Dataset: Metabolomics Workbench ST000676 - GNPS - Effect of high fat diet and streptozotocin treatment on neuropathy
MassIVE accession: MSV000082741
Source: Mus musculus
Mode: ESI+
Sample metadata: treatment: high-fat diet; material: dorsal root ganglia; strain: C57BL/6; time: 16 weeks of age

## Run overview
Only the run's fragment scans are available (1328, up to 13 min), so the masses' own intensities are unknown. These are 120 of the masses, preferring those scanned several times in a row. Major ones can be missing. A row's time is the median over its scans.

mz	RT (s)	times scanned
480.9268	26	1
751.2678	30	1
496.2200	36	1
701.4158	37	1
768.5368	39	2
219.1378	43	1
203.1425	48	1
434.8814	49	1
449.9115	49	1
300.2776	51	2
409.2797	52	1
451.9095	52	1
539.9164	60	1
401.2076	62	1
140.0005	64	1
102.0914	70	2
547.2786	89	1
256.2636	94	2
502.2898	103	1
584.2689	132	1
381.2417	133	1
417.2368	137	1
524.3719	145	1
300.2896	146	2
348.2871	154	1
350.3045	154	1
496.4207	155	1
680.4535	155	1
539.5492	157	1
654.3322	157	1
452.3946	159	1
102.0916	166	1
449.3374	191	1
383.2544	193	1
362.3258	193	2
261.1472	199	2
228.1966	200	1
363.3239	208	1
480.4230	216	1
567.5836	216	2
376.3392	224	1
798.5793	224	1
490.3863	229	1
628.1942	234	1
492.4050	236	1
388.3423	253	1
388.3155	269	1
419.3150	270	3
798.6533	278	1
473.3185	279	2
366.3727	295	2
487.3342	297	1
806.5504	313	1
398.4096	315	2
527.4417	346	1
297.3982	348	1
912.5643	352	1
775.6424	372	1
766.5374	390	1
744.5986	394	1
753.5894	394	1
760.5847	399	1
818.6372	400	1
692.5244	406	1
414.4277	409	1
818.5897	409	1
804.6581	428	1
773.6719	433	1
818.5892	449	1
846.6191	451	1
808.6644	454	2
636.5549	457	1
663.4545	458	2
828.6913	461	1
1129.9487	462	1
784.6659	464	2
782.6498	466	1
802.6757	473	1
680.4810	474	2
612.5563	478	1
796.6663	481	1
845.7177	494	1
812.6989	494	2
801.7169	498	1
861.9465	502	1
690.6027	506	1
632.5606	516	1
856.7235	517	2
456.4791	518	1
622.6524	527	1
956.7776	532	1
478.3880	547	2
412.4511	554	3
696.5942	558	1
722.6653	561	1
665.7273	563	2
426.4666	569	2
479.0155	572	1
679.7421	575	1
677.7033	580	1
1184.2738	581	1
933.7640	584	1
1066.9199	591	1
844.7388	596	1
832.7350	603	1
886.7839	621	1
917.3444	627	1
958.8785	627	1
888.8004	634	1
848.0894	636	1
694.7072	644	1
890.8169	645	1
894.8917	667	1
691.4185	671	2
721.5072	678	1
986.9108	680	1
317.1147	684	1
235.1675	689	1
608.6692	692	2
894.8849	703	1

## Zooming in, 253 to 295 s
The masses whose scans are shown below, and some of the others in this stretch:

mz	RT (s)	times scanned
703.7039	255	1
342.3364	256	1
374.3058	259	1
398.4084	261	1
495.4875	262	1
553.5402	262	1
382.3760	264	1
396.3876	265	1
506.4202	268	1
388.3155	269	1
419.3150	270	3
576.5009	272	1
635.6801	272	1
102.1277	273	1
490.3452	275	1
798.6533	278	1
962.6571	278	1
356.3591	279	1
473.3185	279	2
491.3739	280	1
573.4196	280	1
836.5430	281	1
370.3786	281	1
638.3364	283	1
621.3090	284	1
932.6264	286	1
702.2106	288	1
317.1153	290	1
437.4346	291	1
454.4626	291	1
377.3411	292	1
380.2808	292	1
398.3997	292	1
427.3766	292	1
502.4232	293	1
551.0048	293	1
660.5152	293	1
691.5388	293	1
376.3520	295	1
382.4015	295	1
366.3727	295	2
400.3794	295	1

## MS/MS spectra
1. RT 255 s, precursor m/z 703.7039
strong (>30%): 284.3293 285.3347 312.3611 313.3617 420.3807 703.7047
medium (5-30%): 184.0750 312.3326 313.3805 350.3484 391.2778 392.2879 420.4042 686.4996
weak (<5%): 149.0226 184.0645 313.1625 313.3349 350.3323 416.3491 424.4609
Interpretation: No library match. Ranked ion formulas (unconfirmed): C46H91N2O2+, score 0.12.

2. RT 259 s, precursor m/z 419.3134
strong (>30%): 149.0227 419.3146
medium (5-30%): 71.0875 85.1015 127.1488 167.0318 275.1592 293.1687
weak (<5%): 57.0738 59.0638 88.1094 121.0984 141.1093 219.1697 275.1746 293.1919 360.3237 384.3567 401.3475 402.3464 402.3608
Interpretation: C26H43O4+; most likely C26H42O4 as [M+H]+. No structure assigned. This scan alone may not settle the call.
Peak formulas, by exact mass: 419.3146 precursor | 149.0227 C8H5O3+ | 127.1488 C9H19+ | 85.1015 C6H13+
Structure candidates for C26H42O4 [M+H]+, most likely first: Diisononyl phthalate, CC(C)CCCCCCOC(=O)c1ccccc1C(=O)OCCCCCCC(C)C, p=12% | 2-(15-methylheptadecoxycarbonyl)benzoic acid, CCC(C)CCCCCCCCCCCCCCOC(=O)c1ccccc1C(=O)O, p=11% | 2-(16-methylheptadecoxycarbonyl)benzoic acid, CC(C)CCCCCCCCCCCCCCCOC(=O)c1ccccc1C(=O)O, p=8% | bis(4,5-dimethylheptyl) benzene-1,2-dicarboxylate, CCC(C)C(C)CCCOC(=O)c1ccccc1C(=O)OCCCC(C)C(C)CC, p=6% | CCCCCCCCCCCCOC(=O)c1ccccc1C(=O)OC(C)C(C)(C)C, p=4% | other, p=59%

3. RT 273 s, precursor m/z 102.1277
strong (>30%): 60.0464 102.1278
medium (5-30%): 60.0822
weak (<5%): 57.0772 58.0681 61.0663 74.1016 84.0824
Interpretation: Ion formula probably C6H16N+.

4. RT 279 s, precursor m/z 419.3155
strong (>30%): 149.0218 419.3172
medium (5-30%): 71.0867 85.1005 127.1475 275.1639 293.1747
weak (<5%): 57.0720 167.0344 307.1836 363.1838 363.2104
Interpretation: The ion is C26H43O4+. This scan alone may not settle the call.

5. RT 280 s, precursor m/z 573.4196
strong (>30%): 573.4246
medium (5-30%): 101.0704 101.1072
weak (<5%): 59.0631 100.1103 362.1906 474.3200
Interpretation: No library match. Formula: undetermined. Small ions: 101.1072 C5H13N2+, 101.0704 C4H9N2O+.

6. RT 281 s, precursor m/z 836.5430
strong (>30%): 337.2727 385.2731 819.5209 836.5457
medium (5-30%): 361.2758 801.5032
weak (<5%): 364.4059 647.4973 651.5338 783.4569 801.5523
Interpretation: C46H79NO10P+; most likely C46H75O10P as [M+NH4]+. No structure assigned.
Peak formulas, by exact mass: 836.5457 precursor | 819.5209 C46H76O10P+ | 801.5032 C46H74O9P+ | 337.2727 C21H37O3+

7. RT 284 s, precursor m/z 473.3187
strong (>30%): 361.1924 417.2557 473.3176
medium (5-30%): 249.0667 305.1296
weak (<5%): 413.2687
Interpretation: Ion formula probably C29H46O3P+.
Peak formulas, by exact mass: 473.3176 precursor | 417.2557 C25H38O3P+ | 361.1924 C21H30O3P+ | 305.1296 C17H22O3P+ | 249.0667 C13H14O3P+

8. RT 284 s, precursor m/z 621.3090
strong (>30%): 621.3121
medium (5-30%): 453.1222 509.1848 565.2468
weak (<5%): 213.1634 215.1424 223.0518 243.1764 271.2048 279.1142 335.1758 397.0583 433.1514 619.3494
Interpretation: C33H51O7P2+; most likely C33H50O7P2 as [M+H]+. No structure assigned.
Peak formulas, by exact mass: 621.3121 precursor | 565.2468 C29H43O7P2+ | 509.1848 C25H35O7P2+ | 453.1222 C21H27O7P2+ | 433.1514 C19H31O7P2+ | 397.0583 C17H19O7P2+ | 279.1142 C15H20O3P+ | 271.2048 C19H27O+ | 223.0518 C11H12O3P+ | 215.1424 C15H19O+

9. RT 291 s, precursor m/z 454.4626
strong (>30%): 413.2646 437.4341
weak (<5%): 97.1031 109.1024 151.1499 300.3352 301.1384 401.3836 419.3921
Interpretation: Ion formula probably C29H60NO2+. Much of the strong signal is not assigned to this ion.

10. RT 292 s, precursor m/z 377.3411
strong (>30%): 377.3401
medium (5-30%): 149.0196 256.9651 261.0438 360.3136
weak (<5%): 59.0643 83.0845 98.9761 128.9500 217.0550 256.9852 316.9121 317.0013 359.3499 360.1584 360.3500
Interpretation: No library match. Formula: undetermined. Neutral losses: NH3 to 360.3136. Small ions: 83.0845 C6H11+.

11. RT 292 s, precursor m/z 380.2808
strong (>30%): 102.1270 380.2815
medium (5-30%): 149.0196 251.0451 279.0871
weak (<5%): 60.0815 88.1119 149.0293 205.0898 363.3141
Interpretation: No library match. Ranked ion formulas (unconfirmed): C22H38NO4+, score 0.32. Small ions: 102.1270 C6H16N+.

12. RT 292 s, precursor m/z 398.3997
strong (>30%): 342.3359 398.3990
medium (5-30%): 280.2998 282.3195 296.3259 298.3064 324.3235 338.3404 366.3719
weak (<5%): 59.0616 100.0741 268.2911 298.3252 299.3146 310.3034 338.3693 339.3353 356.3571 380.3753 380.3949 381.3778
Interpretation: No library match. Ranked ion formulas (unconfirmed): C25H52NO2+, score 0.59. Top candidate: [M+H]+ of C25H51NO2. Under C25H52NO2+: assigned product ions: 366.3719 C24H48NO+, 342.3359 C21H44NO2+, 338.3404 C22H44NO+, 280.2998 C19H38N+. Neutral losses: C4H8 to 342.3359.

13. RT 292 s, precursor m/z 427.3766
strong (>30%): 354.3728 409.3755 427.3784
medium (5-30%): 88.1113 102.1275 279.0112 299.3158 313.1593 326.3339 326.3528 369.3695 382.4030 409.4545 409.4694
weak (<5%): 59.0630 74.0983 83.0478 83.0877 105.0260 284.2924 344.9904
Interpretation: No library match. Formula: undetermined. Small ions: 102.1275 C6H16N+, 88.1113 C5H14N+.

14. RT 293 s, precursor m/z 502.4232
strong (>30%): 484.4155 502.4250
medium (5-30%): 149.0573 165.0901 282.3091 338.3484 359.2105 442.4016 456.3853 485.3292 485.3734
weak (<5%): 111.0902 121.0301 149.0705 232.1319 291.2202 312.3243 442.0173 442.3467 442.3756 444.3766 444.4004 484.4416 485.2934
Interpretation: Ion formula probably C32H56NO3+.
Peak formulas, by exact mass: 502.4250 precursor | 484.4155 C32H54NO2+ | 456.3853 C30H50NO2+ | 442.4016 C30H52NO+ | 232.1319 C14H18NO2+ | 165.0901 C10H13O2+
Structure candidates for C32H55NO3 [M+H]+, most likely first: CCCCN(C)C(=O)CCCCCCCC1CC2CC(=O)CCC2(C)C2CCC3(C)C(O)CCC3C12, p=7% | 3-phenyl-2-(tricosanoylamino)propanoic acid, CCCCCCCCCCCCCCCCCCCCCCC(=O)NC(Cc1ccccc1)C(=O)O (in silico), p=7% | CC(C)CCNC(=O)CCCCCCCC1CC2CC(=O)CCC2(C)C2CCC3(C)C(O)CCC3C12, p=4% | other, p=82%

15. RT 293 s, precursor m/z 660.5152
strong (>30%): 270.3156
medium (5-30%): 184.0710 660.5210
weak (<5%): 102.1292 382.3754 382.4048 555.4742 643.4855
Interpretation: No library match. Ranked ion formulas (unconfirmed): C35H70N3O8+, score 0.56. Under C35H70N3O8+: fragments: 555.4742 C32H63N2O5+, 270.3156 C18H40N+, 184.0710 C7H10N3O3+.

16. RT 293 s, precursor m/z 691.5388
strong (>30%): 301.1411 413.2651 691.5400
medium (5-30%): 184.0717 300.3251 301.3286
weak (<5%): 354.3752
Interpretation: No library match. Ranked ion formulas (unconfirmed): C37H76N2O7P+, score 0.14.

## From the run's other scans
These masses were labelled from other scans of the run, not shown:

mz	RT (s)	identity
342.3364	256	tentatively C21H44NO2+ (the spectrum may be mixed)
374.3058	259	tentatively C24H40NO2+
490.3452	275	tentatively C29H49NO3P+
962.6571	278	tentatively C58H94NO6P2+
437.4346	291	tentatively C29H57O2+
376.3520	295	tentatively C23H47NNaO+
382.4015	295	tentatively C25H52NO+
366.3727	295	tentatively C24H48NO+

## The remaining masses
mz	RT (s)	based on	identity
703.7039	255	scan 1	unassigned
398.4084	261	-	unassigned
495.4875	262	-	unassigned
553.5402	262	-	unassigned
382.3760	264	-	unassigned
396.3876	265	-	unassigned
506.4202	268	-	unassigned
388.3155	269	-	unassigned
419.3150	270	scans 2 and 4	probably C26H42O4 [M+H]+
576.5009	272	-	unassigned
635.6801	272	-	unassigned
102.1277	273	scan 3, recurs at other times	tentatively C6H16N+ (perhaps background, or a peak's tail)
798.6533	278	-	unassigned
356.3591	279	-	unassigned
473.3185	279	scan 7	tentatively C29H46O3P+
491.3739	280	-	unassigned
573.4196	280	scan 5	unassigned
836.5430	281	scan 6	probably C46H75O10P [M+NH4]+
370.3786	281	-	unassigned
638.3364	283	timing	probably [M+NH4]+ of the molecule that gives 621.3090 (C33H50O7P2)
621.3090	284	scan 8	probably C33H50O7P2 [M+H]+
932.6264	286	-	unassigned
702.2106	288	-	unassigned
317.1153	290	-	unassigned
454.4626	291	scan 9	tentatively C29H60NO2+ (the spectrum may be mixed)
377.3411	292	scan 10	unassigned
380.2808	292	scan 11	unassigned
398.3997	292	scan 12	unassigned
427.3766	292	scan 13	unassigned
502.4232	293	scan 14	tentatively C32H56NO3+
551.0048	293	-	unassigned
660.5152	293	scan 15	unassigned
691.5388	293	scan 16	unassigned
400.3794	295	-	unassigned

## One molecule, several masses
- At 284 s, 2 masses probably come from one molecule, C33H50O7P2: 621.3090 [M+H]+ and 638.3364 [M+NH4]+.